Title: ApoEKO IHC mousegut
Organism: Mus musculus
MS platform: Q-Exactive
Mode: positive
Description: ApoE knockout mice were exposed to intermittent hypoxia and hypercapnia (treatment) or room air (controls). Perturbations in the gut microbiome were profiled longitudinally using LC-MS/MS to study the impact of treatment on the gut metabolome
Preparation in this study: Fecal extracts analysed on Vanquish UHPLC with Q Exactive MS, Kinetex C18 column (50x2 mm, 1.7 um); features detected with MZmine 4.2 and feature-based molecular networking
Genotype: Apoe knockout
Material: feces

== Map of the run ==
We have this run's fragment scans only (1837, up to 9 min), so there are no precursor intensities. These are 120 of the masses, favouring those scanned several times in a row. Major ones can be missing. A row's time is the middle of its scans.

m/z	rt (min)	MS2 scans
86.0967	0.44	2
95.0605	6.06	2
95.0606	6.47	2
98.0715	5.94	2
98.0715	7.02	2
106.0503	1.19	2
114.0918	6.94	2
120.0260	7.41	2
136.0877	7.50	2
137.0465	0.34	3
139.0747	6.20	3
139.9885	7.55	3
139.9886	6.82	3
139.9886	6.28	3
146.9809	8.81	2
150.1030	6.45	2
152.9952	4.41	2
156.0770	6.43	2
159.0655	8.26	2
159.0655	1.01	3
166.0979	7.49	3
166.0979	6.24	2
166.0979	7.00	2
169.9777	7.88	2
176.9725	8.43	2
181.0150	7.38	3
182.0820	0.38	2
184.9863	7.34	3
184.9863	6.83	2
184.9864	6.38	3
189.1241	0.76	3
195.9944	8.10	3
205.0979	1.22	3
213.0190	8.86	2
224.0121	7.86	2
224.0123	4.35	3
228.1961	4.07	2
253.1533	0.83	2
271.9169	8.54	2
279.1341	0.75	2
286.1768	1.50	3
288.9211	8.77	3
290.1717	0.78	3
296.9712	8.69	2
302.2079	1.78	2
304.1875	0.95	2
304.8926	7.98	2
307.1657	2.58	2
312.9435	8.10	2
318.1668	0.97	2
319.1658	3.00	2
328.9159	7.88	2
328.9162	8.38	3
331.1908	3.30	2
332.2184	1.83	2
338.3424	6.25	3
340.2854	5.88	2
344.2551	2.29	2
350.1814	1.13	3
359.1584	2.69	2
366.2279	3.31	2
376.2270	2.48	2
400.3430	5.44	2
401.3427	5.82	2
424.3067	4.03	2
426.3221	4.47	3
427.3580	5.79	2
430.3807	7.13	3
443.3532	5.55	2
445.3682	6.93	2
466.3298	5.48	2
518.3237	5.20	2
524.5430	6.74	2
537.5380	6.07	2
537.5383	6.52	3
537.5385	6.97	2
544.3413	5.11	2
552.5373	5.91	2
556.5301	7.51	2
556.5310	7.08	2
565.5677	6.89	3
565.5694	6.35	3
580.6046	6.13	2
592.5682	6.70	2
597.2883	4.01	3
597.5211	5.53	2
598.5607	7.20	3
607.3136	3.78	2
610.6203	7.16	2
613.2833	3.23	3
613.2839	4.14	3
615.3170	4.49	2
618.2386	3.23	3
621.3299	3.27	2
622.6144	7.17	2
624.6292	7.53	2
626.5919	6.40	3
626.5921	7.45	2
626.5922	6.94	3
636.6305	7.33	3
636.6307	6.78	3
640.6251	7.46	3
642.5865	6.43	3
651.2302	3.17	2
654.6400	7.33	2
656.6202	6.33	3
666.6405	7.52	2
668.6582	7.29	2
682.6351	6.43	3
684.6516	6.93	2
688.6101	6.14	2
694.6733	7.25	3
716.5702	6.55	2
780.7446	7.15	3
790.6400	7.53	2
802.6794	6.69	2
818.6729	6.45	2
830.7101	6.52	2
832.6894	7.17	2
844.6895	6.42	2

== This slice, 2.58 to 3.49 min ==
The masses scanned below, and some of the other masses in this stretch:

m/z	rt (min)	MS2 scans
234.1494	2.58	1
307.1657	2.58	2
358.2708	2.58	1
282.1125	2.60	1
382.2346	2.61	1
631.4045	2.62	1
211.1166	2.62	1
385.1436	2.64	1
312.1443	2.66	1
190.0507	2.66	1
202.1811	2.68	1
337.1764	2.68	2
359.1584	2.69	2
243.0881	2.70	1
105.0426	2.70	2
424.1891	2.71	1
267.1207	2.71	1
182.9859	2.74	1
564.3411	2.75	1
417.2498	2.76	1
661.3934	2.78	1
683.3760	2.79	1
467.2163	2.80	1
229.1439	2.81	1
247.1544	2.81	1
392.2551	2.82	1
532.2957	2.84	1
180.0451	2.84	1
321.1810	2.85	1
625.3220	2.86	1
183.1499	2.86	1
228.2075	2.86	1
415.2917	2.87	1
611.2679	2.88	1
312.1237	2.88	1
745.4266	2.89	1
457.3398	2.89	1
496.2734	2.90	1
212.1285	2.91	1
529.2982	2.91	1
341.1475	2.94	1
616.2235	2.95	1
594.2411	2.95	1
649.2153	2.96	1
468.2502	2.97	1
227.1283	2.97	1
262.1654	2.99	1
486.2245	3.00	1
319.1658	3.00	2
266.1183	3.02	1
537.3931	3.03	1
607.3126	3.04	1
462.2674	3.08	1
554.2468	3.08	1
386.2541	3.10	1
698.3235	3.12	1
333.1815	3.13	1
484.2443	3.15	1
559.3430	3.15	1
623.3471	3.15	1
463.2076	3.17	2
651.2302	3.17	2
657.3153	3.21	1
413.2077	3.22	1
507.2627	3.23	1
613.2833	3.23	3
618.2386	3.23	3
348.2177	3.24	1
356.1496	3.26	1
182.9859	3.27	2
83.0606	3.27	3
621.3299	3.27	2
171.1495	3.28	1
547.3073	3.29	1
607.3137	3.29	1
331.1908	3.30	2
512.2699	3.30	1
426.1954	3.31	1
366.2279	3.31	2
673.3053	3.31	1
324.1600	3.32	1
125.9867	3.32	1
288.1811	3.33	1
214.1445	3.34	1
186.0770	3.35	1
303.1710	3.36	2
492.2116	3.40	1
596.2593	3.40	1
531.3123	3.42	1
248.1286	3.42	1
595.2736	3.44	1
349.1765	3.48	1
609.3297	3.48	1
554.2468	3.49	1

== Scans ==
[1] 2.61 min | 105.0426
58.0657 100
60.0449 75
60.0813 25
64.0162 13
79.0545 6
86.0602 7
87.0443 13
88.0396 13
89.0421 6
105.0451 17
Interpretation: Composition C4H6N2Na+; not identified further. This ion alone may not settle the call. Some main peaks are unassigned, so the spectrum may be mixed.

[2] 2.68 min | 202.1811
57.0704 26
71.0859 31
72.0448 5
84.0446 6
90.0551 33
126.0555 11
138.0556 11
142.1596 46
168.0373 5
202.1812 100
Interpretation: C11H24NO2+; most likely C11H23NO2 as [M+H]+. No structure assigned. (p = 0.86). Likely class: Carboxylic acids and derivatives.
Assigned peaks: m/z 202.1812 C11H24NO2+ precursor; m/z 142.1596 C9H20N+ loss of C2H4O2; m/z 90.0551 C3H8NO2+; m/z 84.0446 C4H6NO+; m/z 72.0448 C3H6NO+; m/z 71.0859 C5H11+; m/z 57.0704 C4H9+

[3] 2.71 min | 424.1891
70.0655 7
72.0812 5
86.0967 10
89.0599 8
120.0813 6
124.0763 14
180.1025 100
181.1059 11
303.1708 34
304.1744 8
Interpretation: Fragments with one fitting formula: 124.0763 C7H10NO+, 120.0813 C8H10N+, 89.0599 C4H9O2+, 86.0967 C5H12N+, 70.0655 C4H8N+.

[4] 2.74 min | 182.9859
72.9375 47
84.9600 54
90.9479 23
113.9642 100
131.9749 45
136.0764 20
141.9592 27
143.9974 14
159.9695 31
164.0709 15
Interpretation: Likely inorganic or metal-containing ion. (p = 0.80)

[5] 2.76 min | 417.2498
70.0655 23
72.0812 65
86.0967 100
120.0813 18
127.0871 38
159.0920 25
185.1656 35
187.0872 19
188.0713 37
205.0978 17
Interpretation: Tentatively CC(C)CC(NC(=O)C(N)C(C)C)C(=O)NC(Cc1c[nH]c2ccccc12)C(=O)O or a related isomer (C22H32N4O4, [M+H]+). (p = 0.52).
Ranked candidates for C22H32N4O4 [M+H]+: CC(C)CC(NC(=O)C(N)C(C)C)C(=O)NC(Cc1c[nH]c2ccccc12)C(=O)O 14%; CCC(C)C(NC(=O)C(N)C(C)C)C(=O)NC(Cc1c[nH]c2ccccc12)C(=O)O 5%; not listed 81%
Assigned peaks: m/z 205.0978 C11H13N2O2+; m/z 188.0713 C11H10NO2+; m/z 187.0872 C11H11N2O+; m/z 185.1656 C10H21N2O+; m/z 159.0920 C10H11N2+; m/z 127.0871 C6H11N2O+; m/z 120.0813 C8H10N+; m/z 86.0967 C5H12N+; m/z 72.0812 C4H10N+; m/z 70.0655 C4H8N+

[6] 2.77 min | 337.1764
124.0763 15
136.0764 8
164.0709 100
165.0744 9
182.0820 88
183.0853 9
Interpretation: Ion formula probably C17H25N2O5+. This ion alone may not settle the call. (p = 0.85).
Assigned peaks: m/z 182.0820 C9H12NO3+; m/z 164.0709 C9H10NO2+; m/z 136.0764 C8H10NO+; m/z 124.0763 C7H10NO+

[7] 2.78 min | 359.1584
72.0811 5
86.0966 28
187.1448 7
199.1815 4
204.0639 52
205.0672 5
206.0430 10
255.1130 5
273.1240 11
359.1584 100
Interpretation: Likely metal adduct ion. (p = 0.53)

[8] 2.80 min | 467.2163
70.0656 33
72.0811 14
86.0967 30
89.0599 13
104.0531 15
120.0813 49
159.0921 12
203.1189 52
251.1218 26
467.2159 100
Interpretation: [M+Na]+ of C24H32N2O6; best candidate, uncertain: JBIR-94, COc1cc(CCC(=O)NCCCCNC(=O)CCc2ccc(O)c(OC)c2)ccc1O. This ion alone may not settle the call. (p = 0.52).
Assigned peaks: m/z 467.2159 C24H32N2NaO6+ precursor; m/z 203.1189 C12H15N2O+; m/z 159.0921 C10H11N2+; m/z 120.0813 C8H10N+; m/z 86.0967 C5H12N+; m/z 72.0811 C4H10N+; m/z 70.0656 C4H8N+

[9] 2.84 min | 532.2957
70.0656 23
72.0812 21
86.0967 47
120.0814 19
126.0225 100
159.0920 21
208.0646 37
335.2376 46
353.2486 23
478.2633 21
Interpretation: C26H46NO8S+; most likely C26H45NO8S as [M+H]+. No structure assigned. (p = 0.93).
Ranked candidates for C26H45NO8S [M+H]+: CC(CCC(=O)NCCS(=O)(=O)O)C1CCC2(O)C3C(O)CC4CC(O)CC(O)C4(C)C3CCC12C 4%; CC(CCC(=O)NCCS(=O)(=O)O)C1CCC2C3C(O)C(O)C4CC(O)CCC4(C)C3CC(O)C12C (in silico) 3%; CC(CCC(=O)NCCS(=O)(=O)O)C1C(O)CC2C3C(O)C(O)C4CC(O)CCC4(C)C3CCC21C (in silico) 3%; not listed 90%
Assigned peaks: m/z 478.2633 C26H40NO5S+ loss of 3 H2O; m/z 353.2486 C24H33O2+; m/z 335.2376 C24H31O+; m/z 208.0646 C7H14NO4S+; m/z 126.0225 C2H8NO3S+; m/z 120.0814 C8H10N+; m/z 86.0967 C5H12N+; m/z 72.0812 C4H10N+; m/z 70.0656 C4H8N+

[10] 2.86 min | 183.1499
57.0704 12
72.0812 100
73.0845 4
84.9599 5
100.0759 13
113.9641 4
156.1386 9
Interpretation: Composition C10H19N2O+; not identified further. (p = 1.00).
Assigned peaks: m/z 156.1386 C9H18NO+ loss of HCN; m/z 100.0759 C5H10NO+ loss of C5H9N; m/z 72.0812 C4H10N+; m/z 57.0704 C4H9+

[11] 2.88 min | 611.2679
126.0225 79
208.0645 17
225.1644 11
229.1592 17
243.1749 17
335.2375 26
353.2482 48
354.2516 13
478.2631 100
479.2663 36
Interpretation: C26H47N2O10S2+; most likely C26H43NO10S2 as [M+NH4]+. No structure assigned. (p = 0.96). Likely class: Steroids and steroid derivatives.
Ranked candidates for C26H43NO10S2 [M+NH4]+: Taurocholenate sulfate, CC(C=CC(=O)NCCS(=O)(=O)O)C1CCC2C3C(O)CC4CC(OS(=O)(=O)O)CCC4(C)C3CC(O)C12C 10%; CC(CCC(=O)NCCS(=O)(=O)O)C1CCC2C3C(OS(=O)(=O)O)CC4CC(=O)CCC4(C)C3CC(O)C12C (in silico) 7%; CC(CCC(=O)NCCS(=O)(=O)O)C1CCC2C3C(O)CC4CC(=O)CCC4(C)C3CC(OS(=O)(=O)O)C12C (in silico) 4%; not listed 79%
Assigned peaks: m/z 243.1749 C17H23O+; m/z 229.1592 C16H21O+; m/z 225.1644 C17H21+; m/z 208.0645 C7H14NO4S+; m/z 126.0225 C2H8NO3S+

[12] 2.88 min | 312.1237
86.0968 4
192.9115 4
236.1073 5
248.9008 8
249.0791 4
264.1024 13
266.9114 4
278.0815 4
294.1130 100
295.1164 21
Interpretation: Composition C18H18NO4+; not identified further. (p = 0.91).
Assigned peaks: m/z 294.1130 C18H16NO3+ loss of H2O; m/z 264.1024 C17H14NO2+ loss of CH4O2; m/z 236.1073 C16H14NO+ loss of C2H4O3

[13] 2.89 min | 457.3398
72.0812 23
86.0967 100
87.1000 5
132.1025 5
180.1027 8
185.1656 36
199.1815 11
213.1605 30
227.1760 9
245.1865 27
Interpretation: C23H45N4O5+; most likely C23H44N4O5 as [M+H]+. No structure assigned. (p = 1.00).
Assigned peaks: m/z 245.1865 C12H25N2O3+; m/z 227.1760 C12H23N2O2+; m/z 213.1605 C11H21N2O2+; m/z 199.1815 C11H23N2O+; m/z 185.1656 C10H21N2O+; m/z 180.1027 C10H14NO2+; m/z 132.1025 C6H14NO2+; m/z 86.0967 C5H12N+; m/z 72.0812 C4H10N+

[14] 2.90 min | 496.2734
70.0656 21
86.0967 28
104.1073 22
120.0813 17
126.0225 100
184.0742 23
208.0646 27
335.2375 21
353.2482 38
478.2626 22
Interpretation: Comes out with scan 9, and the two masses fit one molecule, C26H45NO8S, as [M+H]+ there and [M+H-2H2O]+ here. The ion is then C26H42NO6S+.
Ranked candidates for C26H41NO6S [M+H]+: CC(CCC(=O)NCCS(=O)(=O)O)C1CCC2C3CCC4CC(=O)CCC4(C)C3=CC(O)C12C (in silico) 12%; CC(CCC(=O)NCCS(=O)(=O)O)C1CCC2C3CC(O)C4=CC(=O)CCC4(C)C3CCC12C (in silico) 4%; not listed 84%
Assigned peaks: m/z 478.2626 C26H40NO5S+ loss of H2O; m/z 353.2482 C24H33O2+; m/z 335.2375 C24H31O+; m/z 208.0646 C7H14NO4S+; m/z 126.0225 C2H8NO3S+; m/z 120.0813 C8H10N+; m/z 104.1073 C5H14NO+; m/z 86.0967 C5H12N+; m/z 70.0656 C4H8N+

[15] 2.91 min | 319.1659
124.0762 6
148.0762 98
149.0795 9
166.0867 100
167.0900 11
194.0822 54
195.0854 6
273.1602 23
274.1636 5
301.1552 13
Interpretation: Composition C17H23N2O4+; not identified further. (p = 1.00).
Assigned peaks: m/z 301.1552 C17H21N2O3+ loss of H2O; m/z 273.1602 C16H21N2O2+ loss of CH2O2; m/z 194.0822 C10H12NO3+; m/z 166.0867 C9H12NO2+; m/z 148.0762 C9H10NO+; m/z 124.0762 C7H10NO+

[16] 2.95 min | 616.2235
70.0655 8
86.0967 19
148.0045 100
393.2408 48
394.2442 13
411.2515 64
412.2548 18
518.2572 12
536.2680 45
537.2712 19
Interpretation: Appears at about the same time as scan 11, and the two masses fit one molecule, C26H43NO10S2, as [M+NH4]+ there and [M+Na]+ here. So this ion is probably C26H43NNaO10S2+.
Ranked candidates for C26H43NO10S2 [M+Na]+: CC(CCC(=O)NCCS(=O)(=O)O)C1CCC2C3C(=O)CC4CC(OS(=O)(=O)O)CCC4(C)C3CC(O)C12C (in silico) 7%; CC(CCC(=O)NCCS(=O)(=O)O)C1CCC2C3C(OS(=O)(=O)O)CC4CC(=O)CCC4(C)C3CC(O)C12C (in silico) 4%; not listed 89%
Assigned peaks: m/z 536.2680 C26H43NNaO7S+ loss of SO3; m/z 518.2572 C26H41NNaO6S+ loss of H2O4S; m/z 411.2515 C24H36NaO4+; m/z 148.0045 C2H7NNaO3S+; m/z 86.0967 C5H12N+; m/z 70.0655 C4H8N+

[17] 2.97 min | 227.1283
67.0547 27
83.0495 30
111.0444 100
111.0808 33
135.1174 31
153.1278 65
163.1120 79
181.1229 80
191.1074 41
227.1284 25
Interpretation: Composition C12H19O4+; not identified further. Possibly formed in the source. (p = 1.00).
Assigned peaks: m/z 227.1284 C12H19O4+ precursor; m/z 191.1074 C12H15O2+ loss of 2 H2O; m/z 181.1229 C11H17O2+ loss of CH2O2; m/z 163.1120 C11H15O+ loss of CH2O2 + H2O; m/z 153.1278 C10H17O+ loss of C2H2O3; m/z 135.1174 C10H15+ loss of C2H4O4; m/z 111.0808 C7H11O+; m/z 111.0444 C6H7O2+; m/z 83.0495 C5H7O+; m/z 67.0547 C5H7+

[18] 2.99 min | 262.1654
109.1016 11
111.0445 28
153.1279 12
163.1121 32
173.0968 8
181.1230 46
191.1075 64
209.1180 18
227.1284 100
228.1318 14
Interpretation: C12H24NO5+; most likely C12H20O5 as [M+NH4]+. No structure assigned. (p = 0.99).
Assigned peaks: m/z 227.1284 C12H19O4+ loss of H2O + NH3; m/z 209.1180 C12H17O3+ loss of 2 H2O + NH3; m/z 191.1075 C12H15O2+; m/z 181.1230 C11H17O2+; m/z 173.0968 C12H13O+; m/z 163.1121 C11H15O+; m/z 153.1279 C10H17O+; m/z 111.0445 C6H7O2+; m/z 109.1016 C8H13+

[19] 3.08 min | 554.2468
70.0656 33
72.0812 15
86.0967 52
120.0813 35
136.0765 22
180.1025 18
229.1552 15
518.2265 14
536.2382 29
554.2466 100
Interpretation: Mass differences fit H2O to 536.2382, 2 H2O to 518.2265. Fragments with one fitting formula: 136.0765 C8H10NO+, 120.0813 C8H10N+, 86.0967 C5H12N+, 72.0812 C4H10N+, 70.0656 C4H8N+. Ranked ion formulas (unconfirmed): C27H37N3NaO8+, score 0.12.

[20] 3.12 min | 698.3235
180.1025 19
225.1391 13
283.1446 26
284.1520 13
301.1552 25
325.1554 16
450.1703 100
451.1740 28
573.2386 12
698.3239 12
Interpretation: C35H48N5O8S+; most likely C35H47N5O8S as [M+H]+. No structure assigned. (p = 0.85).
Assigned peaks: m/z 698.3239 C35H48N5O8S+ precursor; m/z 573.2386 C28H37N4O7S+; m/z 450.1703 C21H28N3O6S+; m/z 284.1520 C15H18N5O+; m/z 180.1025 C10H14NO2+

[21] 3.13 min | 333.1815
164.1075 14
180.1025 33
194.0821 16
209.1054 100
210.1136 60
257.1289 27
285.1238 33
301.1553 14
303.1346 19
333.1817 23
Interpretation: Ion formula probably C18H25N2O4+. (p = 0.52).
Assigned peaks: m/z 333.1817 C18H25N2O4+ precursor; m/z 303.1346 C16H19N2O4+ loss of C2H6; m/z 301.1553 C17H21N2O3+ loss of CH4O; m/z 285.1238 C16H17N2O3+; m/z 257.1289 C15H17N2O2+ loss of C3H8O2; m/z 210.1136 C11H16NO3+; m/z 209.1054 C11H15NO3+•; m/z 194.0821 C10H12NO3+; m/z 180.1025 C10H14NO2+; m/z 164.1075 C10H14NO+

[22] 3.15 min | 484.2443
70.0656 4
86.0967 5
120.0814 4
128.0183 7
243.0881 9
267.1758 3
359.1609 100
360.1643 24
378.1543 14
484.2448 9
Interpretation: Ion formula probably C26H34N3O6+. (p = 0.66).
Assigned peaks: m/z 484.2448 C26H34N3O6+ precursor; m/z 359.1609 C19H23N2O5+; m/z 243.0881 C11H15O6+; m/z 86.0967 C5H12N+; m/z 70.0656 C4H8N+

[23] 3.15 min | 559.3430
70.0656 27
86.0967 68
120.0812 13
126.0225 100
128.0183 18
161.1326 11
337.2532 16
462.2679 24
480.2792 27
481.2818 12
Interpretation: Ion formula probably C28H51N2O7S+. (p = 0.59).
Ranked candidates for C28H47NO7S [M+NH4]+: CC(CCC(=O)NCCS(=O)(=O)O)C1CCC2C3C(=O)CC4CC(OCCO)CCC4(C)C3CCC12C (in silico) 11%; not listed 89%
Assigned peaks: m/z 480.2792 C26H42NO5S+; m/z 462.2679 C26H40NO4S+; m/z 337.2532 C16H37N2O3S+; m/z 161.1326 C12H17+; m/z 126.0225 C2H8NO3S+; m/z 120.0812 C8H10N+; m/z 86.0967 C5H12N+; m/z 70.0656 C4H8N+

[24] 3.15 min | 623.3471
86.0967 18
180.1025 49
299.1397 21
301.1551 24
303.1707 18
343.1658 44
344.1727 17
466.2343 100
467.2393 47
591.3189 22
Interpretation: Ion formula probably C34H47N4O7+. (p = 0.66).
Assigned peaks: m/z 591.3189 C33H43N4O6+ loss of CH4O; m/z 466.2343 C26H32N3O5+; m/z 344.1727 C16H26NO7+; m/z 343.1658 C19H23N2O4+; m/z 303.1707 C17H23N2O3+; m/z 301.1551 C17H21N2O3+; m/z 299.1397 C17H19N2O3+; m/z 180.1025 C10H14NO2+; m/z 86.0967 C5H12N+

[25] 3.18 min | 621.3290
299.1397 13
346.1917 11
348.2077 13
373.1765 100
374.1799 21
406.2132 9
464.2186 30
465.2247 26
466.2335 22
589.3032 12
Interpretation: Ion formula probably C34H45N4O7+. (p = 0.74).
Assigned peaks: m/z 589.3032 C33H41N4O6+ loss of CH4O; m/z 466.2335 C26H32N3O5+; m/z 464.2186 C26H30N3O5+; m/z 406.2132 C24H28N3O3+; m/z 373.1765 C20H25N2O5+; m/z 348.2077 C22H26N3O+; m/z 346.1917 C22H24N3O+; m/z 299.1397 C17H19N2O3+

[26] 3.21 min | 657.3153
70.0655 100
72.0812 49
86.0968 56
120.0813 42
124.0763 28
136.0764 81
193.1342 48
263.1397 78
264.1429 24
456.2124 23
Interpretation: Fragments with one fitting formula: 136.0764 C8H10NO+, 124.0763 C7H10NO+, 120.0813 C8H10N+, 86.0968 C5H12N+, 72.0812 C4H10N+, 70.0655 C4H8N+.

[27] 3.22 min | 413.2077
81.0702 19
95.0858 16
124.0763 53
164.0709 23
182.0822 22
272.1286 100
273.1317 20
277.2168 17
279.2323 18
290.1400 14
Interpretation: Ion formula probably C23H29N2O5+. (p = 0.69).
Assigned peaks: m/z 290.1400 C16H20NO4+; m/z 272.1286 C16H18NO3+; m/z 182.0822 C9H12NO3+; m/z 164.0709 C9H10NO2+; m/z 124.0763 C7H10NO+; m/z 95.0858 C7H11+; m/z 81.0702 C6H9+

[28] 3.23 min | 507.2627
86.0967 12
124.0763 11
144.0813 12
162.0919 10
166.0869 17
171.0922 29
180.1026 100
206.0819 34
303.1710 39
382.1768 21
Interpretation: Fragments with one fitting formula: 171.0922 C11H11N2+, 144.0813 C10H10N+, 124.0763 C7H10NO+, 86.0967 C5H12N+.

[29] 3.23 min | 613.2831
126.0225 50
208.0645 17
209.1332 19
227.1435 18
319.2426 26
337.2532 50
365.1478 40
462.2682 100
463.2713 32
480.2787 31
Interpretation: Composition C26H49N2O10S2+; not identified further. (p = 0.99).
Assigned peaks: m/z 365.1478 C16H29O5S2+; m/z 227.1435 C16H19O+; m/z 208.0645 C7H14NO4S+; m/z 126.0225 C2H8NO3S+

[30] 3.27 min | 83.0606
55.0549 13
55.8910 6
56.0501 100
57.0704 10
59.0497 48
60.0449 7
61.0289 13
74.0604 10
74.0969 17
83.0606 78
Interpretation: [M+H]+ of C4H6N2; best candidate, uncertain: Fomepizole, Cc1cn[nH]c1.

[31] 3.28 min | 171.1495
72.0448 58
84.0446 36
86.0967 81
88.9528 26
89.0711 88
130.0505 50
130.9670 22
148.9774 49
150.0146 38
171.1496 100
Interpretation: C9H19N2O+; most likely C9H18N2O as [M+H]+. No structure assigned. A better scan would help confirm this. (p = 0.86).
Assigned peaks: m/z 171.1496 C9H19N2O+ precursor; m/z 89.0711 C3H9N2O+ loss of C6H10; m/z 86.0967 C5H12N+ loss of C4H7NO; m/z 84.0446 C4H6NO+ loss of C5H13N; m/z 72.0448 C3H6NO+ loss of C6H13N

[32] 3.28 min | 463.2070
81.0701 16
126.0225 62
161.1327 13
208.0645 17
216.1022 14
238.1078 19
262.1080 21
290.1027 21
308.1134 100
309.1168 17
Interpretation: Fragments with one fitting formula: 161.1327 C12H17+, 81.0701 C6H9+.

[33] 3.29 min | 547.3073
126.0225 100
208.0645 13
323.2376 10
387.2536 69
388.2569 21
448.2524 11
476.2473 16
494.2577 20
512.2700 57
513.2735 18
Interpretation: Mass differences fit H2O + NH3 to 512.2700. Ranked ion formulas (unconfirmed): C26H47N2O8S+, score 0.10. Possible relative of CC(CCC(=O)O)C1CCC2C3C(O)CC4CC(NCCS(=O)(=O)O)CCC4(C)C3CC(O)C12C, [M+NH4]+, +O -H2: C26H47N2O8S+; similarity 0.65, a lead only.

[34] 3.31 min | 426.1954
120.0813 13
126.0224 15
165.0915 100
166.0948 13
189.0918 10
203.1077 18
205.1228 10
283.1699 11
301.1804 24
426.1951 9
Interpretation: C21H32NO6S+; most likely C21H31NO6S as [M+H]+. No structure assigned. (p = 0.82).
Assigned peaks: m/z 426.1951 C21H32NO6S+ precursor; m/z 301.1804 C19H25O3+; m/z 283.1699 C19H23O2+; m/z 205.1228 C13H17O2+; m/z 203.1077 C13H15O2+; m/z 189.0918 C12H13O2+; m/z 165.0915 C10H13O2+; m/z 126.0224 C2H8NO3S+; m/z 120.0813 C8H10N+

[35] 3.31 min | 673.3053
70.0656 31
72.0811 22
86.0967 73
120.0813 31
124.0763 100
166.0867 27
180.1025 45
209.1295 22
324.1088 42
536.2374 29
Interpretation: Ion formula probably C28H53N2O12S2+. This ion alone may not settle the call. (p = 0.58).
Assigned peaks: m/z 536.2374 C24H42NO8S2+; m/z 209.1295 C11H17N2O2+; m/z 180.1025 C10H14NO2+; m/z 166.0867 C9H12NO2+; m/z 124.0763 C7H10NO+; m/z 120.0813 C8H10N+; m/z 86.0967 C5H12N+; m/z 72.0811 C4H10N+; m/z 70.0656 C4H8N+

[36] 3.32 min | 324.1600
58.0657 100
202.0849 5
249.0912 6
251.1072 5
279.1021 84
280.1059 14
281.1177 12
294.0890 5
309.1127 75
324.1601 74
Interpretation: C20H22NO3+; most likely C20H21NO3 as [M+H]+. No structure assigned. (p = 0.72).
Assigned peaks: m/z 324.1601 C20H22NO3+ precursor; m/z 281.1177 C18H17O3+ loss of C2H5N; m/z 279.1021 C18H15O3+ loss of C2H7N; m/z 251.1072 C17H15O2+ loss of C3H7NO; m/z 249.0912 C17H13O2+ loss of C3H9NO; m/z 58.0657 C3H8N+

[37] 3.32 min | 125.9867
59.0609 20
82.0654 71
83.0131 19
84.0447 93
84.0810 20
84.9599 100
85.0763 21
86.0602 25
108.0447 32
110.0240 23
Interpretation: Not annotated.

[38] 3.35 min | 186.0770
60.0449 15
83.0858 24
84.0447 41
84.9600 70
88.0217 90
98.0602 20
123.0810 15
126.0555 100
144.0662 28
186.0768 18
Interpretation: Ion formula probably C8H12NO4+. This spectrum alone may not be enough to confirm it. (p = 0.66).
Ranked candidates: N-acetylglucosamine, CC(=O)NC1C(O)OC(CO)C(O)C1O as [M+H-2H2O]+ 44%; CC(=O)NC1C2OCC(O2)C(O)C1O as [M+H-H2O]+ 5%; N-Acetyl-D-Mannosamine, CC(=O)NC(C=O)C(O)C(O)C(O)CO as [M+H-2H2O]+ 4%; not listed 47%
Assigned peaks: m/z 186.0768 C8H12NO4+ precursor; m/z 144.0662 C6H10NO3+ loss of C2H2O; m/z 126.0555 C6H8NO2+ loss of C2H4O2; m/z 98.0602 C5H8NO+ loss of C3H4O3; m/z 84.0447 C4H6NO+; m/z 83.0858 C6H11+; m/z 60.0449 C2H6NO+

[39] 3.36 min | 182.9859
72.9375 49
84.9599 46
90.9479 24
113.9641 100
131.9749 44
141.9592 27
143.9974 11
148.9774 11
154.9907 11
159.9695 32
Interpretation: Likely inorganic or metal-containing ion. (p = 0.80)

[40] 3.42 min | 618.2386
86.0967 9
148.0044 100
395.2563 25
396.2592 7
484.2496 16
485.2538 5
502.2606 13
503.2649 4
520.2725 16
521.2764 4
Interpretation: Tentatively 3-Sulfocholyltaurine, CC(CCC(=O)NCCS(=O)(=O)O)C1CCC2C3C(O)CC4CC(OS(=O)(=O)O)CCC4(C)C3CC(O)C12C or a related isomer (C26H45NO10S2, [M+Na]+). (p = 0.52).
Ranked candidates for C26H45NO10S2 [M+Na]+: 3-Sulfocholyltaurine, CC(CCC(=O)NCCS(=O)(=O)O)C1CCC2C3C(O)CC4CC(OS(=O)(=O)O)CCC4(C)C3CC(O)C12C 14%; CC(CCC(=O)NCCS(=O)(=O)O)C1CCC2C3C(OS(=O)(=O)O)CC4CC(O)CCC4(C)C3CC(O)C12C 9%; CC(CCC(=O)NCCS(=O)(=O)O)C1CCC2C3C(OS(=O)(=O)O)C(O)C4CC(O)CCC4(C)C3CCC12C 7%; not listed 70%
Assigned peaks: m/z 520.2725 C26H43NNaO6S+ loss of H2O4S; m/z 148.0044 C2H7NNaO3S+; m/z 86.0967 C5H12N+

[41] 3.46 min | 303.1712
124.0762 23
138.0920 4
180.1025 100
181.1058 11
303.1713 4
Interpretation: Ion formula probably C17H23N2O3+. (p = 0.53).
Assigned peaks: m/z 303.1713 C17H23N2O3+ precursor; m/z 180.1025 C10H14NO2+; m/z 124.0762 C7H10NO+

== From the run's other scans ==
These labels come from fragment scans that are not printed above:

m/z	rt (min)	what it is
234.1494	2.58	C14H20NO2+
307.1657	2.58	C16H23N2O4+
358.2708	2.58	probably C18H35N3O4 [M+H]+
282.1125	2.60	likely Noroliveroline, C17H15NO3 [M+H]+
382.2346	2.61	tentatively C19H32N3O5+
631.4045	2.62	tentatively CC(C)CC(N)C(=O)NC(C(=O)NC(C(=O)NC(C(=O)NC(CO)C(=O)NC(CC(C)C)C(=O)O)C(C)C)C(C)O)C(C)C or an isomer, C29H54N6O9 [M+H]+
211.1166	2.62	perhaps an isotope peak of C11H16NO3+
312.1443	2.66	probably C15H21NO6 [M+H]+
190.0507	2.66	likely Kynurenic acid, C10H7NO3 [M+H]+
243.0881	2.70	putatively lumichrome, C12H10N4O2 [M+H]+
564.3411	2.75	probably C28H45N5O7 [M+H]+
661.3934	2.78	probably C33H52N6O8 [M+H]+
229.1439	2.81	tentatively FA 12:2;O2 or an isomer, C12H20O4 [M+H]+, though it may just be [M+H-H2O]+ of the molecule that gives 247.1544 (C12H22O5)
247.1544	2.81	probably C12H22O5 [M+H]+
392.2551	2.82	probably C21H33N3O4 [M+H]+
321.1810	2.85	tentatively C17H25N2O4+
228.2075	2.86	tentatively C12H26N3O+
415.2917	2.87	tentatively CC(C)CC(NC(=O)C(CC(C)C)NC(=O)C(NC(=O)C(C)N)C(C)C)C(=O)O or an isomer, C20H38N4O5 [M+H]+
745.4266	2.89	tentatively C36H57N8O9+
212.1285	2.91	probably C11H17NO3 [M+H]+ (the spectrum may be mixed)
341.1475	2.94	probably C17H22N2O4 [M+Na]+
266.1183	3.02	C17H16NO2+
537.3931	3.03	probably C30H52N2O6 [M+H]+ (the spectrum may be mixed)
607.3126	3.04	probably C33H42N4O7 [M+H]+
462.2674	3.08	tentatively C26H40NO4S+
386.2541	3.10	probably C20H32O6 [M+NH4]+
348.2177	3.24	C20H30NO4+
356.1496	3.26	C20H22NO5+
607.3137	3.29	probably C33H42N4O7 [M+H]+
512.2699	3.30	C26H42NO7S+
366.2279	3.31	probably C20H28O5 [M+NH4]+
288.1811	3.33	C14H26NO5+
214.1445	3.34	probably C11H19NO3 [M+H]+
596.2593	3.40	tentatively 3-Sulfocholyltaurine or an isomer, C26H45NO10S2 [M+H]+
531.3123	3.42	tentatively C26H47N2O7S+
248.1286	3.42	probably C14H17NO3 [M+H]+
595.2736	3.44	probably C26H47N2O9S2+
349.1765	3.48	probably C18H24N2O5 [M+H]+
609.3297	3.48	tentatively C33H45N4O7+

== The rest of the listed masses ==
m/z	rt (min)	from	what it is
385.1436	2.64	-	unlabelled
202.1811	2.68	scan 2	probably C11H23NO2 [M+H]+
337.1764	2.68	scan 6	tentatively C17H25N2O5+
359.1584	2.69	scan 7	probably a metal adduct ion
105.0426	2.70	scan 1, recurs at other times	probably C4H6N2Na+ (the spectrum may be mixed) (perhaps background, or a peak's tail)
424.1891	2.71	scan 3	unlabelled
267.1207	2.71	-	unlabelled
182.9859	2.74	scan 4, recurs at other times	probably an inorganic or metal-containing ion (perhaps background, or a peak's tail)
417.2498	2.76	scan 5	tentatively CC(C)CC(NC(=O)C(N)C(C)C)C(=O)NC(Cc1c[nH]c2ccccc12)C(=O)O or an isomer, C22H32N4O4 [M+H]+
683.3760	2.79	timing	probably [M+Na]+ of the molecule that gives 661.3934 (C33H52N6O8)
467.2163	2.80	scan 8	tentatively JBIR-94, C24H32N2O6 [M+Na]+
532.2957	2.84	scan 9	probably C26H45NO8S [M+H]+
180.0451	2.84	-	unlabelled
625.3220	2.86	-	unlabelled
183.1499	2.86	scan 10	C10H19N2O+
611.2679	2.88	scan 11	probably C26H43NO10S2 [M+NH4]+
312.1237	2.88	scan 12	C18H18NO4+
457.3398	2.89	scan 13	probably C23H44N4O5 [M+H]+
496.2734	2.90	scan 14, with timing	probably [M+H-2H2O]+ of the molecule that gives 532.2957 (C26H45NO8S)
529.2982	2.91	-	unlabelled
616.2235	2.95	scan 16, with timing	probably [M+Na]+ of the molecule that gives 611.2679 (C26H43NO10S2)
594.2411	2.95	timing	probably [M+H]+ of the molecule that gives 611.2679 (C26H43NO10S2)
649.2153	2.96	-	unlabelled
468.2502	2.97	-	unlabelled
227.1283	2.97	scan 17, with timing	probably [M+H-H2O]+ of the molecule that gives 262.1654 (C12H20O5)
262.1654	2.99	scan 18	probably C12H20O5 [M+NH4]+
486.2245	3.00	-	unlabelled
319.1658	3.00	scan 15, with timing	probably [M+H]+ of the molecule that gives 341.1475 (C17H22N2O4)
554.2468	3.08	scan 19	unlabelled
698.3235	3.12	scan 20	probably C35H47N5O8S [M+H]+
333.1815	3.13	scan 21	tentatively C18H25N2O4+
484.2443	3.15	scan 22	tentatively C26H34N3O6+
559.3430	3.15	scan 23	tentatively C28H51N2O7S+
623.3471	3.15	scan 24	tentatively C34H47N4O7+
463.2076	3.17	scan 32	unlabelled
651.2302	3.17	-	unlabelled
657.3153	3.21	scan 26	unlabelled
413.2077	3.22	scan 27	tentatively C23H29N2O5+
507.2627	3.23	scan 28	unlabelled
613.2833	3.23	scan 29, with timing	probably [M+NH4]+ of the molecule that gives 618.2386 (tentatively 3-Sulfocholyltaurine or an isomer)
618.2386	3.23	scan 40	tentatively 3-Sulfocholyltaurine or an isomer, C26H45NO10S2 [M+Na]+
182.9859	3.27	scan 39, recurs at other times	probably an inorganic or metal-containing ion (perhaps background, or a peak's tail)
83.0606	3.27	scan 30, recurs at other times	tentatively Fomepizole, C4H6N2 [M+H]+ (perhaps background, or a peak's tail)
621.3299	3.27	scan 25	tentatively C34H45N4O7+
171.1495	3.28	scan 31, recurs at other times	probably C9H18N2O [M+H]+ (perhaps background, or a peak's tail)
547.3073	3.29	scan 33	unlabelled
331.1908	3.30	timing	probably [M+H-H2O]+ of the molecule that gives 366.2279 (C20H28O5)
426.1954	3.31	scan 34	probably C21H31NO6S [M+H]+
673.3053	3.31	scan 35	tentatively C28H53N2O12S2+
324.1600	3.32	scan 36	probably C20H21NO3 [M+H]+
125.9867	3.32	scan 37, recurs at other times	unlabelled (perhaps background, or a peak's tail)
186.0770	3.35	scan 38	tentatively C8H12NO4+
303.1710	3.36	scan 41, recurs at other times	tentatively C17H23N2O3+ (perhaps background, or a peak's tail)
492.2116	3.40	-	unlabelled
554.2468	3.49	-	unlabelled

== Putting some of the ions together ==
- At 2.78 min, 2 masses probably come from one molecule, C33H52N6O8: 661.3934 [M+H]+ and 683.3760 [M+Na]+.
- At 2.84 min, 2 masses probably come from one molecule, C26H45NO8S: 532.2957 [M+H]+ and 496.2734 [M+H-2H2O]+.
- At 2.88 min, 3 masses probably come from one molecule, C26H43NO10S2: 611.2679 [M+NH4]+, 594.2411 [M+H]+ and 616.2235 [M+Na]+.
- At 2.94 min, 2 masses probably come from one molecule, C17H22N2O4: 341.1475 [M+Na]+ and 319.1658 [M+H]+.
- At 2.99 min, 2 masses probably come from one molecule, C12H20O5: 262.1654 [M+NH4]+ and 227.1283 [M+H-H2O]+.
- At 3.23 min, 2 masses probably come from one molecule, tentatively 3-Sulfocholyltaurine or an isomer (C26H45NO10S2): 618.2386 [M+Na]+ and 613.2833 [M+NH4]+.
- At 3.31 min, 2 masses probably come from one molecule, C20H28O5: 366.2279 [M+NH4]+ and 331.1908 [M+H-H2O]+.